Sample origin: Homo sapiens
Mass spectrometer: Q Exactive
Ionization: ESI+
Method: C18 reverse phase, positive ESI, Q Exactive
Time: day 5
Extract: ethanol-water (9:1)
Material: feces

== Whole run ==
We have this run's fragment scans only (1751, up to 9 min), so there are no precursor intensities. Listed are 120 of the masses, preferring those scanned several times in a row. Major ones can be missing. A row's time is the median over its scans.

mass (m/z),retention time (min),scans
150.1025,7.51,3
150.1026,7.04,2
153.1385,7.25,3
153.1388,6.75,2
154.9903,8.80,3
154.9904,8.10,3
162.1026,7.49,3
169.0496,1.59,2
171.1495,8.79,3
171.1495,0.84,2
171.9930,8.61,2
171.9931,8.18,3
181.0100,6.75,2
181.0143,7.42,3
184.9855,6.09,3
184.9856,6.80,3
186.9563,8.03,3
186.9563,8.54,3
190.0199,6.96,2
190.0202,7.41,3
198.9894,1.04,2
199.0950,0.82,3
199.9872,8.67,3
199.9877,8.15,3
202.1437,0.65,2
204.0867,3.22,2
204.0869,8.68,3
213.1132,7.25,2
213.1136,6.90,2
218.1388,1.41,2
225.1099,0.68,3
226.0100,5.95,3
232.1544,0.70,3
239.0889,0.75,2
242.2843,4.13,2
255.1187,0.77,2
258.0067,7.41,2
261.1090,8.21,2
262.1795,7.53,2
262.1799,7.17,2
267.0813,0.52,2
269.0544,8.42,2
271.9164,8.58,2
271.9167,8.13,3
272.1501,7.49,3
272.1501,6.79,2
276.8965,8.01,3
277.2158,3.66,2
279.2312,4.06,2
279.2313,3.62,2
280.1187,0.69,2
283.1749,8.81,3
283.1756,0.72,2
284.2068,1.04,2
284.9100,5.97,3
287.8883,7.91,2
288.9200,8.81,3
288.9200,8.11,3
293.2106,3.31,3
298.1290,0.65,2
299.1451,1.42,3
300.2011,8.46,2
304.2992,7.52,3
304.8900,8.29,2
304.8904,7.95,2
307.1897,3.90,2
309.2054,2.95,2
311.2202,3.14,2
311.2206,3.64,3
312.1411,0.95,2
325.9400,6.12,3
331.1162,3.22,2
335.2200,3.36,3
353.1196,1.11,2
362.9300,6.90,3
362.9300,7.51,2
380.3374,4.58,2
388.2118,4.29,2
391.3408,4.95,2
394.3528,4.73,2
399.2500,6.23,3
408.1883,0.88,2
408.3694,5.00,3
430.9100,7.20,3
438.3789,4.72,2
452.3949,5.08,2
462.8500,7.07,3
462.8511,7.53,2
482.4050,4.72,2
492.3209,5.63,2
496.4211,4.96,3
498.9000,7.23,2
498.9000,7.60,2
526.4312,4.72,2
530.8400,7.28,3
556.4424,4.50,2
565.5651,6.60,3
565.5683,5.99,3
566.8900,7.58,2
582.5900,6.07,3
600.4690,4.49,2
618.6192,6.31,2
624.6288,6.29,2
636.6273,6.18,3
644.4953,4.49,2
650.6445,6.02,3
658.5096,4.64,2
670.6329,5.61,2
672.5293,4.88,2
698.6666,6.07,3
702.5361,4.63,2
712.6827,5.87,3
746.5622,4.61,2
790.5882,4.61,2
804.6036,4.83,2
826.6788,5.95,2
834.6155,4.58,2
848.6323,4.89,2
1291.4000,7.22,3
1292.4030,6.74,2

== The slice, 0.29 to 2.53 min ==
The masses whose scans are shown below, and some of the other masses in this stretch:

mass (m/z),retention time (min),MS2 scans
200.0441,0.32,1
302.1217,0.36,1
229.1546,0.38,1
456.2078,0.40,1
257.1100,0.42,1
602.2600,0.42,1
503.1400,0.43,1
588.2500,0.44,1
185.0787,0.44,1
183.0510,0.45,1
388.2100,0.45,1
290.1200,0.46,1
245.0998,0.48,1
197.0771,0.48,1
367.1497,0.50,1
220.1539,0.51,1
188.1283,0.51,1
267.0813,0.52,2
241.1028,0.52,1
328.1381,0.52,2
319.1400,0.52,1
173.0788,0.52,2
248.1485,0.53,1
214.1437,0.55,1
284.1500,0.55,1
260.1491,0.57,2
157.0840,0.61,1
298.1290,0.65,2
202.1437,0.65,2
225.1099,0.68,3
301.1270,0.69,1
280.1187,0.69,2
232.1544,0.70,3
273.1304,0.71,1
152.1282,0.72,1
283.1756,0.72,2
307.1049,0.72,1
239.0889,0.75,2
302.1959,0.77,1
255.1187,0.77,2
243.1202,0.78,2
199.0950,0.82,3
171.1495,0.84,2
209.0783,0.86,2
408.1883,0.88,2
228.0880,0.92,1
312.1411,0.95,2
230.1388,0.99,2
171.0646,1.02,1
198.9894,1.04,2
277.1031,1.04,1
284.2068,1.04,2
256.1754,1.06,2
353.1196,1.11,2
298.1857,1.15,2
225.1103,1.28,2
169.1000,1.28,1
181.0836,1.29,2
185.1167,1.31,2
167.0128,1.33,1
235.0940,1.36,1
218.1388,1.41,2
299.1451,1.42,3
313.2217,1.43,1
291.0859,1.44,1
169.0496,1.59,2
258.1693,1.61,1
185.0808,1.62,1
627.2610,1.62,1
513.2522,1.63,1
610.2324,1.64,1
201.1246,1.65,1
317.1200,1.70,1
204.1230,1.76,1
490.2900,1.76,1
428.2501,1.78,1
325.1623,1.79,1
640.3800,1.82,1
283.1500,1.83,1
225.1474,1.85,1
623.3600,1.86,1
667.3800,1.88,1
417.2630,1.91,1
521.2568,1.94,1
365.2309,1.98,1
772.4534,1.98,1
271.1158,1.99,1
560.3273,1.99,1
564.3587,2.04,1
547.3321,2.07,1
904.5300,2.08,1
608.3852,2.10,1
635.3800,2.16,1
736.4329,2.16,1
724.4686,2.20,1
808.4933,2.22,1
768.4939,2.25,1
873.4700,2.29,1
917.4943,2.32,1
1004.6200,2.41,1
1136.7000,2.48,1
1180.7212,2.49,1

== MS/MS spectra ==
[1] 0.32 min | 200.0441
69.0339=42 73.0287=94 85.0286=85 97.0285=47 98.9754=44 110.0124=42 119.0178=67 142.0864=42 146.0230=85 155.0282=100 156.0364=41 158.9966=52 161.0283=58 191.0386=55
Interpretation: Unassigned.

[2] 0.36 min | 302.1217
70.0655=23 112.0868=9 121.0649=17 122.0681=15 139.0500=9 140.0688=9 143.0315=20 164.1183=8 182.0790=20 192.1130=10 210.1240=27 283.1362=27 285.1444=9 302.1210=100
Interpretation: Likely formula C11H21NO7 ([M+Na]+, ion C11H21NNaO7+). This ion alone may not settle the call. Confidence 0.79.
Fragment ions:
70.0655 C4H8N+
121.0649 C8H9O+
140.0688 C5H11NNaO2+
143.0315 C4H8NaO4+
182.0790 C7H13NNaO3+
302.1210 precursor

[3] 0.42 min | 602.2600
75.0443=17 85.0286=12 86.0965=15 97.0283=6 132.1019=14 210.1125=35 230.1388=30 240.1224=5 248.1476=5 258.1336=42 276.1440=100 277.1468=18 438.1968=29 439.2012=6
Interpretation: Likely formula C24H43NO16 ([M+H]+, ion C24H44NO16+). Confidence 0.81.
Fragment ions:
75.0443 C3H7O2+
85.0286 C4H5O2+
86.0965 C5H12N+
97.0283 C5H5O2+
132.1019 C6H14NO2+
210.1125 C11H16NO3+
230.1388 C11H20NO4+
240.1224 C12H18NO4+
248.1476 C11H22NO5+
258.1336 C12H20NO5+
276.1440 C12H22NO6+
438.1968 C18H32NO11+

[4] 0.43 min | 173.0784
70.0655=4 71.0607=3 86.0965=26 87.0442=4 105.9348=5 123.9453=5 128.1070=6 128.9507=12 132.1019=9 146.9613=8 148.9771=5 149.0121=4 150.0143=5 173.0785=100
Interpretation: By mass alone: 71.0607 C3H7N2+, 70.0655 C4H8N+.

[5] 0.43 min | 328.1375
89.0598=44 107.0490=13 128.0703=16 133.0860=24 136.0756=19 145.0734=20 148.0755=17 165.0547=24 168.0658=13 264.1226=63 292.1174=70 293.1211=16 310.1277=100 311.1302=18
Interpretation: Best ion formula, uncertain: C15H22NO7+. Confidence 0.80.
Fragment ions:
89.0598 C4H9O2+
107.0490 C7H7O+
128.0703 C6H10NO2+
133.0860 C6H13O3+
136.0756 C8H10NO+
148.0755 C9H10NO+
165.0547 C9H9O3+
168.0658 C8H10NO3+
264.1226 C14H18NO4+
292.1174 C15H18NO5+
310.1277 C15H20NO6+

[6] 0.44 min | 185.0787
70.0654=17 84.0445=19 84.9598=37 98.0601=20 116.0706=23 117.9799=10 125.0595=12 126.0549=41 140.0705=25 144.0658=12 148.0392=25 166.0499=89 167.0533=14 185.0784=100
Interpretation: By mass alone: 144.0658 C6H10NO3+, 116.0706 C5H10NO2+.

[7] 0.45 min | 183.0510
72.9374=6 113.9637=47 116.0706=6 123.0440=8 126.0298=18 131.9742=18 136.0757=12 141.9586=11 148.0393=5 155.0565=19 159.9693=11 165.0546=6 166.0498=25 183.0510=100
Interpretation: Best ion formula, uncertain: C6H7N4O3+.

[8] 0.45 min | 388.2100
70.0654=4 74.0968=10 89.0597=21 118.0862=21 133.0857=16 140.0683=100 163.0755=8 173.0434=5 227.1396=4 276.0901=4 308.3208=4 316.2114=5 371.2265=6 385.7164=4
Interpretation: Best ion formula, uncertain: C22H30NO5+. A better scan would help confirm this. Some main peaks are unassigned, so the spectrum may be mixed.

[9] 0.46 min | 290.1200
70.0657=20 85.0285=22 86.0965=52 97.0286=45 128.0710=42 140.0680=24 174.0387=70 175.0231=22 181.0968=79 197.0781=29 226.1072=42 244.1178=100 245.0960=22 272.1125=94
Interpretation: By mass alone: 86.0965 C5H12N+, 85.0285 C4H5O2+, 70.0657 C4H8N+.

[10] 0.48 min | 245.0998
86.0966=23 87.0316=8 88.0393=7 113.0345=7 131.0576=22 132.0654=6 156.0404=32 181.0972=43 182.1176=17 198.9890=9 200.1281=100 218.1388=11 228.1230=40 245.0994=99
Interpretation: By mass alone: 88.0393 C3H6NO2+, 86.0966 C5H12N+.

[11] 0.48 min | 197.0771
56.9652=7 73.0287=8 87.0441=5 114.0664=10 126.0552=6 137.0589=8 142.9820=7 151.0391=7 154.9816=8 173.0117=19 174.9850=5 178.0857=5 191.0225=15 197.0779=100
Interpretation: Best ion formula, uncertain: C8H14NaO4+. A better scan would help confirm this.

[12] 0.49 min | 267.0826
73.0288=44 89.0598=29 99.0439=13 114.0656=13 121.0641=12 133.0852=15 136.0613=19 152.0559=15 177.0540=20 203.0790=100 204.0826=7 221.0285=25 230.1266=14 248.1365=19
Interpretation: By mass alone: 114.0656 C4H8N3O+, 89.0598 C4H9O2+, 73.0288 C3H5O2+.

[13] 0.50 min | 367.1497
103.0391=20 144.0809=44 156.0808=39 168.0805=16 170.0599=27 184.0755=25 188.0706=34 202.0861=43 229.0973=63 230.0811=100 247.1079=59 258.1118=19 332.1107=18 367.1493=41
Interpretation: [M+H]+ of C17H22N2O7; probably 1-beta-D-Glucopyranosyl-L-tryptophan, NC(Cc1cn(C2OC(CO)C(O)C(O)C2O)c2ccccc12)C(=O)O or a near isomer. Confidence 0.75.
Fragment ions:
103.0391 C4H7O3+
144.0809 C10H10N+
156.0808 C11H10N+
168.0805 C12H10N+
170.0599 C11H8NO+
184.0755 C12H10NO+
188.0706 C11H10NO2+
202.0861 C12H12NO2+
229.0973 C13H13N2O2+
230.0811 C13H12NO3+
247.1079 C13H15N2O3+
258.1118 C15H16NO3+
332.1107 C17H18NO6+
367.1493 precursor

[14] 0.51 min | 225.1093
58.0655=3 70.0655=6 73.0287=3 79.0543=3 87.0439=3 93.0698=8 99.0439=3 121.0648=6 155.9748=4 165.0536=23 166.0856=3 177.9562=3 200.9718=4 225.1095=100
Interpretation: By mass alone: 87.0439 C4H7O2+, 73.0287 C3H5O2+, 58.0655 C3H8N+.

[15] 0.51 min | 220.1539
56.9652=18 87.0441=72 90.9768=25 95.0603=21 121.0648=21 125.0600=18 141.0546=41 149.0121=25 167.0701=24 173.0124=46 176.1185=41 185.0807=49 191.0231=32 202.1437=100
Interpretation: Likely formula C10H21NO4 ([M+H]+, ion C10H22NO4+).

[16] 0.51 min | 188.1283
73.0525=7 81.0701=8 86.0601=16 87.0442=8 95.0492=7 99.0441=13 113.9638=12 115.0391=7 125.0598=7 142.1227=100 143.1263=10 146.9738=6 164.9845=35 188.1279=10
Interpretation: Likely formula C9H17NO3 ([M+H]+, ion C9H18NO3+). Confidence 0.90. Class: Carboxylic acids and derivatives.
Fragment ions:
81.0701 C6H9+
86.0601 C4H8NO+
87.0442 C4H7O2+
95.0492 C6H7O+
99.0441 C5H7O2+
115.0391 C5H7O3+
125.0598 C7H9O2+
142.1227 C8H16NO+
188.1279 precursor

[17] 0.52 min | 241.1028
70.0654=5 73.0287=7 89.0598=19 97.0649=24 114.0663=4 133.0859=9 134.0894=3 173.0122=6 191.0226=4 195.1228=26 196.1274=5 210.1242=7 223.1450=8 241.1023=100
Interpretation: By mass alone: 89.0598 C4H9O2+, 73.0287 C3H5O2+, 70.0654 C4H8N+.

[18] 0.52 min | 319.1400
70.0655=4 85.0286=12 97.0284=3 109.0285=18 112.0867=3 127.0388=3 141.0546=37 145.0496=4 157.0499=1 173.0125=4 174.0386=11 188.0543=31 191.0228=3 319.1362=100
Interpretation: By mass alone: 85.0286 C4H5O2+, 70.0655 C4H8N+. Formula candidates: C15H19N4O4+, score 0.30.

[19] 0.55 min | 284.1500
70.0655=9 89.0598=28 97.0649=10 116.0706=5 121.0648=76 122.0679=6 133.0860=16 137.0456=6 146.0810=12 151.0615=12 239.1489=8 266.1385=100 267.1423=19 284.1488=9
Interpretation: Likely formula C14H21NO5 ([M+H]+, ion C14H22NO5+). Confidence 0.72.
Fragment ions:
70.0655 C4H8N+
89.0598 C4H9O2+
97.0649 C6H9O+
116.0706 C5H10NO2+
121.0648 C8H9O+
133.0860 C6H13O3+
137.0456 C4H9O5+
146.0810 C6H12NO3+
266.1385 C14H20NO4+
284.1488 precursor

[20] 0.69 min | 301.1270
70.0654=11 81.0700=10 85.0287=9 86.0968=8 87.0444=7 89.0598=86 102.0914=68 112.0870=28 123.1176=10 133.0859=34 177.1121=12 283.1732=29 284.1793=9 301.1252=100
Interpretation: By mass alone: 123.1176 C9H15+, 89.0598 C4H9O2+, 87.0444 C4H7O2+, 86.0968 C5H12N+, 85.0287 C4H5O2+, 81.0700 C6H9+, 70.0654 C4H8N+.

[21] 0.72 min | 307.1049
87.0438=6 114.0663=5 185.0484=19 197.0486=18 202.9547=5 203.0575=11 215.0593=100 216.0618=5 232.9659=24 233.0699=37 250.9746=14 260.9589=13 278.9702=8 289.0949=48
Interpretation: Mass differences fit H2O to 289.0949. By mass alone: 87.0438 C4H7O2+. Formula candidates: C13H15N4O5+, score 0.18; C16H16N2NaO3+, score 0.08.

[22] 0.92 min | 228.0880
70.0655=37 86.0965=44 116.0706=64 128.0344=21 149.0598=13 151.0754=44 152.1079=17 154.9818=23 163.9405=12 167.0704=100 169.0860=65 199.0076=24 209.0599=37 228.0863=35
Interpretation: By mass alone: 152.1079 C9H14NO+, 128.0344 C5H6NO3+, 116.0706 C5H10NO2+, 86.0965 C5H12N+, 70.0655 C4H8N+. Formula candidates: C10H14NO5+, score 0.13.

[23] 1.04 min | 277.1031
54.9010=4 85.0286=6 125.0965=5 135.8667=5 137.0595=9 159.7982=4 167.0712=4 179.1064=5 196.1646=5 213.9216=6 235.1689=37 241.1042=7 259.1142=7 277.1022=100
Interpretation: Best ion formula, uncertain: C10H17N2O7+. This spectrum alone may not be enough to confirm it.

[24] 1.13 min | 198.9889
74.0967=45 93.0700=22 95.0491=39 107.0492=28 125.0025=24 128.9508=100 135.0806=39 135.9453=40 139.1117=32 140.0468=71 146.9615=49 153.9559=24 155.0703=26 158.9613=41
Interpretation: Likely iron adduct ion: FeC3H11O6+. Confidence 0.94.

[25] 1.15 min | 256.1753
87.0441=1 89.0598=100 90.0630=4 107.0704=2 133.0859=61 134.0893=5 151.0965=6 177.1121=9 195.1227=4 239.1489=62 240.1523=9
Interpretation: C10H22O6, seen as [M+NH4]+; assigned to pentaethylene glycol, OCCOCCOCCOCCOCCO. Confidence 0.91.
Fragment ions:
89.0598 C4H9O2+ (piece *CCOCCO)
133.0859 C6H13O3+ (piece *CCOCCOCCO)
151.0965 C6H15O4+ (piece *OCCOCCOCCO)
177.1121 C8H17O4+ (piece *CCOCCOCCOCCO)
239.1489 C10H23O6+
Chance of each structure for C10H22O6 [M+NH4]+:
pentaethylene glycol, OCCOCCOCCOCCOCCO, p=0.91
other, p=0.09

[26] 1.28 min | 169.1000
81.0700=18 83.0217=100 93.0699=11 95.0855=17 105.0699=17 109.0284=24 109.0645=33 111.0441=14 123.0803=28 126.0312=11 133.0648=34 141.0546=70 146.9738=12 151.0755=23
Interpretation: By mass alone: 105.0699 C8H9+, 95.0855 C7H11+, 93.0699 C7H9+, 81.0700 C6H9+.

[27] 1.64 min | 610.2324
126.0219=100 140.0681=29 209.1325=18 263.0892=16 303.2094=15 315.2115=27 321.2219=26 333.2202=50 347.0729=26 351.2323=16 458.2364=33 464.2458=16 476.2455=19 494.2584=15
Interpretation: Likely formula C26H43NO11S2 ([M+H]+, ion C26H44NO11S2+). Confidence 0.90. Class: Steroids and steroid derivatives.
Fragment ions:
126.0219 C2H8NO3S+
209.1325 C16H17+
263.0892 C18H15S+
303.2094 C23H27+
315.2115 C24H27+
321.2219 C23H29O+
333.2202 C24H29O+
351.2323 C24H31O2+
476.2455 C23H40O8S+•

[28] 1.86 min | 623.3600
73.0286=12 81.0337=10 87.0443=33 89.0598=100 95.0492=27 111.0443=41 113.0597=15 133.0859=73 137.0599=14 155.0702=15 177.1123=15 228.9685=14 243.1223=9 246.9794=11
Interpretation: By mass alone: 89.0598 C4H9O2+, 87.0443 C4H7O2+, 73.0286 C3H5O2+.

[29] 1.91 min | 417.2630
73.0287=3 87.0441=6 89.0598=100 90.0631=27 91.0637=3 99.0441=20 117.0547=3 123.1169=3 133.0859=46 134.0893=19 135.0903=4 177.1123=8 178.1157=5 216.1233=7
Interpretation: By mass alone: 89.0598 C4H9O2+, 87.0441 C4H7O2+.

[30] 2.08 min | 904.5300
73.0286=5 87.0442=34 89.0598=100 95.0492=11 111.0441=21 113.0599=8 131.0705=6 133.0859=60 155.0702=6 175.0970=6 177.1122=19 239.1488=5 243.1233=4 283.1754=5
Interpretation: By mass alone: 89.0598 C4H9O2+, 87.0442 C4H7O2+.

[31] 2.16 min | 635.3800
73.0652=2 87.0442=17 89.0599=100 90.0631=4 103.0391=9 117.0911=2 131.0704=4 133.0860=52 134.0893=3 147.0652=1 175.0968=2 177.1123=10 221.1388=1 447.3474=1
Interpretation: [M+H]+ of C28H58O15, probably HO-PEG14-OH, OCCOCCOCCOCCOCCOCCOCCOCCOCCOCCOCCOCCOCCOCCO. Confidence 0.83.
Fragment ions:
87.0442 C4H7O2+
89.0599 C4H9O2+ (piece *CCOCCO)
103.0391 C4H7O3+
131.0704 C6H11O3+
133.0860 C6H13O3+ (piece *CCOCCOCCO)
177.1123 C8H17O4+ (piece *CCOCCOCCOCCO)
Chance of each structure for C28H58O15 [M+H]+:
HO-PEG14-OH, OCCOCCOCCOCCOCCOCCOCCOCCOCCOCCOCCOCCOCCOCCO, p=0.83
other, p=0.17

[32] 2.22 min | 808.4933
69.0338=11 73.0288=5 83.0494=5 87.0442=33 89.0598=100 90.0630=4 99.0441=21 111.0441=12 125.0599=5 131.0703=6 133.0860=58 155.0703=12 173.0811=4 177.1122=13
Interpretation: By mass alone: 89.0598 C4H9O2+, 87.0442 C4H7O2+, 73.0288 C3H5O2+.

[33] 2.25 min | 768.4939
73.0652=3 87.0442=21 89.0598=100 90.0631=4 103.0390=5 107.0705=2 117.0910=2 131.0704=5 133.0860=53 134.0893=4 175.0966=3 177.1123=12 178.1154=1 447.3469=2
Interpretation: Likely formula C34H70O17 ([M+NH4]+, ion C34H74NO17+). Confidence 0.82.
Fragment ions:
87.0442 C4H7O2+
89.0598 C4H9O2+
103.0390 C4H7O3+
131.0704 C6H11O3+
133.0860 C6H13O3+
177.1123 C8H17O4+
Chance of each structure for C34H70O17 [M+NH4]+:
CCOCCOCCOCCOCCOCCOCCOCCOCCOCCOCCOCCOCCOCCOCCOCCOCCO (in silico), p=0.14
other, p=0.86

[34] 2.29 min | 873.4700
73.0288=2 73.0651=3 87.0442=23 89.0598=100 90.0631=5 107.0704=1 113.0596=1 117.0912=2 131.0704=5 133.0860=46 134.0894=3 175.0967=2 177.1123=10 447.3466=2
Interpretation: By mass alone: 89.0598 C4H9O2+, 87.0442 C4H7O2+.

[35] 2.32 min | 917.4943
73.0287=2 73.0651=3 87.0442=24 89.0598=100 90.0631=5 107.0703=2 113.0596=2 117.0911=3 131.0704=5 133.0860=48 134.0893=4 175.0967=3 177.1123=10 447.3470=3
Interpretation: By mass alone: 89.0598 C4H9O2+, 87.0442 C4H7O2+.

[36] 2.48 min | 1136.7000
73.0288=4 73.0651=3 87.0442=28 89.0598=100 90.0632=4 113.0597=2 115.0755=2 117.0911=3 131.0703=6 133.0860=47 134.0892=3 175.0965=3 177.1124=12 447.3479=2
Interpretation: Tentatively OCCOCCOCCOCCOCCOCCOCCOCCOCCOCCOCCOCCOCCOCCOCCOCCOCCOCCOCCOCCOCCOCCOCCOCCOCCO (C50H102O26, [M+NH4]+). Confidence 0.67.
Fragment ions:
87.0442 C4H7O2+
89.0598 C4H9O2+
131.0703 C6H11O3+
133.0860 C6H13O3+
177.1124 C8H17O4+
Chance of each structure for C50H102O26 [M+NH4]+:
OCCOCCOCCOCCOCCOCCOCCOCCOCCOCCOCCOCCOCCOCCOCCOCCOCCOCCOCCOCCOCCOCCOCCOCCOCCO, p=0.67
other, p=0.33

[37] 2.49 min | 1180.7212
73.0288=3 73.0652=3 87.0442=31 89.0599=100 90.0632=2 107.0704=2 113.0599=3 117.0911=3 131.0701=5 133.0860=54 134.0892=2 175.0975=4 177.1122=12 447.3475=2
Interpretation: Tentatively OCCOCCOCCOCCOCCOCCOCCOCCOCCOCCOCCOCCOCCOCCOCCOCCOCCOCCOCCOCCOCCOCCOCCOCCOCCOCCO (C52H106O27, [M+NH4]+). Confidence 0.56.
Fragment ions:
87.0442 C4H7O2+
89.0599 C4H9O2+
131.0701 C6H11O3+
133.0860 C6H13O3+
175.0975 C8H15O4+
177.1122 C8H17O4+
Chance of each structure for C52H106O27 [M+NH4]+:
OCCOCCOCCOCCOCCOCCOCCOCCOCCOCCOCCOCCOCCOCCOCCOCCOCCOCCOCCOCCOCCOCCOCCOCCOCCOCCO, p=0.56
other, p=0.44

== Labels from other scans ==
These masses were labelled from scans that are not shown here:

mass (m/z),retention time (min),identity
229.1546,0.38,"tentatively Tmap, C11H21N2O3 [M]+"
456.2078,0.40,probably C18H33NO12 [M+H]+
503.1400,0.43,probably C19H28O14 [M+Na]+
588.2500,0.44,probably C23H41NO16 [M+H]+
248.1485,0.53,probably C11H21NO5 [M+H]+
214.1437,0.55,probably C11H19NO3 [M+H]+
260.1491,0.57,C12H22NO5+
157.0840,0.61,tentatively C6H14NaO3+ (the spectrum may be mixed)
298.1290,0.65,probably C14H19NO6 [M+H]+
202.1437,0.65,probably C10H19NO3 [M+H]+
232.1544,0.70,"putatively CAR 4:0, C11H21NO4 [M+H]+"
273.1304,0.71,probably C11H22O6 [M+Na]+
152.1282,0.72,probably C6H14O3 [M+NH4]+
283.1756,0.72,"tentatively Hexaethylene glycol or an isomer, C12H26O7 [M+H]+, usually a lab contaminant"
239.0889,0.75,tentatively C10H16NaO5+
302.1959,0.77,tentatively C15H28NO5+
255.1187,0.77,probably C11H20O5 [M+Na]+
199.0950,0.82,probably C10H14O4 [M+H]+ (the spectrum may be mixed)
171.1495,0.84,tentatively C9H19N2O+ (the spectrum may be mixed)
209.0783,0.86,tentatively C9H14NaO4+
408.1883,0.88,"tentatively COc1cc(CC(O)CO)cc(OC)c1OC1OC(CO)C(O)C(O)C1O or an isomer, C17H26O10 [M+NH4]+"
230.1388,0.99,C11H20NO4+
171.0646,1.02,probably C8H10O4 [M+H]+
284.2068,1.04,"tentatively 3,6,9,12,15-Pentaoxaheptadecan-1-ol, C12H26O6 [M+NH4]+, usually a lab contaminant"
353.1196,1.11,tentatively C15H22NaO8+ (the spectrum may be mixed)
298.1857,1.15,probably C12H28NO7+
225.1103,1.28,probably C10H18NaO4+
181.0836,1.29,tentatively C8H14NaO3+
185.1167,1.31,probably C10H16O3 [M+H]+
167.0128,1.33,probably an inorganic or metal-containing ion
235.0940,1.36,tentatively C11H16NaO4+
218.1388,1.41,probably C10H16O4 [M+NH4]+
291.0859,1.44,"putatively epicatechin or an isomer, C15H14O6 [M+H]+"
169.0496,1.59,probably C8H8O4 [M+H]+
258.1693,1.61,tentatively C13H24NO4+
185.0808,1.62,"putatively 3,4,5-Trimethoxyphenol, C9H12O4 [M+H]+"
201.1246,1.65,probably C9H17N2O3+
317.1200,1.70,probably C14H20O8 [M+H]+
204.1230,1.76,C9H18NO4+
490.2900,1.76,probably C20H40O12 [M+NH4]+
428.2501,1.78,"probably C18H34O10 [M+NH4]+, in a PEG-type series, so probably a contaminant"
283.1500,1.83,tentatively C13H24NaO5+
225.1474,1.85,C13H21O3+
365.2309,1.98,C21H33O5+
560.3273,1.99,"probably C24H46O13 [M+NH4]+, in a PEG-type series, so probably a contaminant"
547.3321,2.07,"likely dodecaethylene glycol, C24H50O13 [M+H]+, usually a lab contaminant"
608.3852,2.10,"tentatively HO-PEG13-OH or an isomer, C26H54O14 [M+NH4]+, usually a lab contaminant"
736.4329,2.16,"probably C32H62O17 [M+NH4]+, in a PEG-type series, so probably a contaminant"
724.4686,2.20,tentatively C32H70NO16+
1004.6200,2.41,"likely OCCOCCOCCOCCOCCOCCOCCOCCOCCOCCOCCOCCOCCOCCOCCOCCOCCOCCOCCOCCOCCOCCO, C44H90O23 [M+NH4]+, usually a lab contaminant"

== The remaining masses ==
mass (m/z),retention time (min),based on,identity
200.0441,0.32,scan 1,unknown
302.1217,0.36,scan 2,probably C11H21NO7 [M+Na]+
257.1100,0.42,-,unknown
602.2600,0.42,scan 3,probably C24H43NO16 [M+H]+
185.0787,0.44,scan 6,unknown
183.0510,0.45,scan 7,tentatively C6H7N4O3+
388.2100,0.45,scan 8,tentatively C22H30NO5+ (the spectrum may be mixed)
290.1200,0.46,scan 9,unknown
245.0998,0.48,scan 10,unknown
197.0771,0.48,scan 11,tentatively C8H14NaO4+
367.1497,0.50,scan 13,"likely 1-beta-D-Glucopyranosyl-L-tryptophan or an isomer, C17H22N2O7 [M+H]+"
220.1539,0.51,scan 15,probably C10H21NO4 [M+H]+
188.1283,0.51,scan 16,probably C9H17NO3 [M+H]+
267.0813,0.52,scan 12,unknown
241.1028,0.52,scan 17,unknown
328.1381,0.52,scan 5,tentatively C15H22NO7+
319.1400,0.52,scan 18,unknown
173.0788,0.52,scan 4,unknown
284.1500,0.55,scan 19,probably C14H21NO5 [M+H]+
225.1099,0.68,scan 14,unknown
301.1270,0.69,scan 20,unknown
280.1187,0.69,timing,probably [M+H-H2O]+ of the molecule that gives 298.1290 (C14H19NO6)
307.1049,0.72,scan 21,unknown
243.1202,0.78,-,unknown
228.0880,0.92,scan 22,unknown
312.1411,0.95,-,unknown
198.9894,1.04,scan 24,probably an iron adduct ion
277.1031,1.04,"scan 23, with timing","tentatively C10H17N2O7+, though it may just be [M+K]+ of the molecule that gives 256.1754 (pentaethylene glycol), usually a lab contaminant"
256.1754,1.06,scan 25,"pentaethylene glycol, C10H22O6 [M+NH4]+, usually a lab contaminant"
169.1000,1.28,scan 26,unknown
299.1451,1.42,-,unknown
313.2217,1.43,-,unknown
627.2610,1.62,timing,probably [M+NH4]+ of the molecule that gives 610.2324 (C26H43NO11S2)
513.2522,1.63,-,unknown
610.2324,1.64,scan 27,probably C26H43NO11S2 [M+H]+
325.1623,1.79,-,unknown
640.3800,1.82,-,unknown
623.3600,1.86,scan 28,unknown
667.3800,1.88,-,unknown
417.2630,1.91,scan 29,unknown
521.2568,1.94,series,"probably a PEG-type polymer or detergent, one of a series 44.026 Da apart in neutral mass"
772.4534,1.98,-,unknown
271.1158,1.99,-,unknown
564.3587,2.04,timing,"probably [M+NH4]+ of the molecule that gives 547.3321 (likely dodecaethylene glycol), usually a lab contaminant"
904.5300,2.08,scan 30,unknown
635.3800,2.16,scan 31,"likely HO-PEG14-OH, C28H58O15 [M+H]+, usually a lab contaminant"
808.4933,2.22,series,"probably a PEG-type polymer or detergent, one of a series 44.026 Da apart in neutral mass"
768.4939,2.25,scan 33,probably C34H70O17 [M+NH4]+
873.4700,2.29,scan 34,unknown
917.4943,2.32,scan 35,unknown
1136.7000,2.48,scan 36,"tentatively OCCOCCOCCOCCOCCOCCOCCOCCOCCOCCOCCOCCOCCOCCOCCOCCOCCOCCOCCOCCOCCOCCOCCOCCOCCO, C50H102O26 [M+NH4]+, usually a lab contaminant"
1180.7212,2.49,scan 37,"tentatively OCCOCCOCCOCCOCCOCCOCCOCCOCCOCCOCCOCCOCCOCCOCCOCCOCCOCCOCCOCCOCCOCCOCCOCCOCCOCCO, C52H106O27 [M+NH4]+, usually a lab contaminant"

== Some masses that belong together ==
- At 0.65 min, 2 masses probably come from one molecule, C14H19NO6: 298.1290 [M+H]+ and 280.1187 [M+H-H2O]+.
- At 1.64 min, 2 masses probably come from one molecule, C26H43NO11S2: 610.2324 [M+H]+ and 627.2610 [M+NH4]+.
- At 2.07 min, 2 masses probably come from one molecule, likely dodecaethylene glycol (C24H50O13), usually a lab contaminant: 547.3321 [M+H]+ and 564.3587 [M+NH4]+.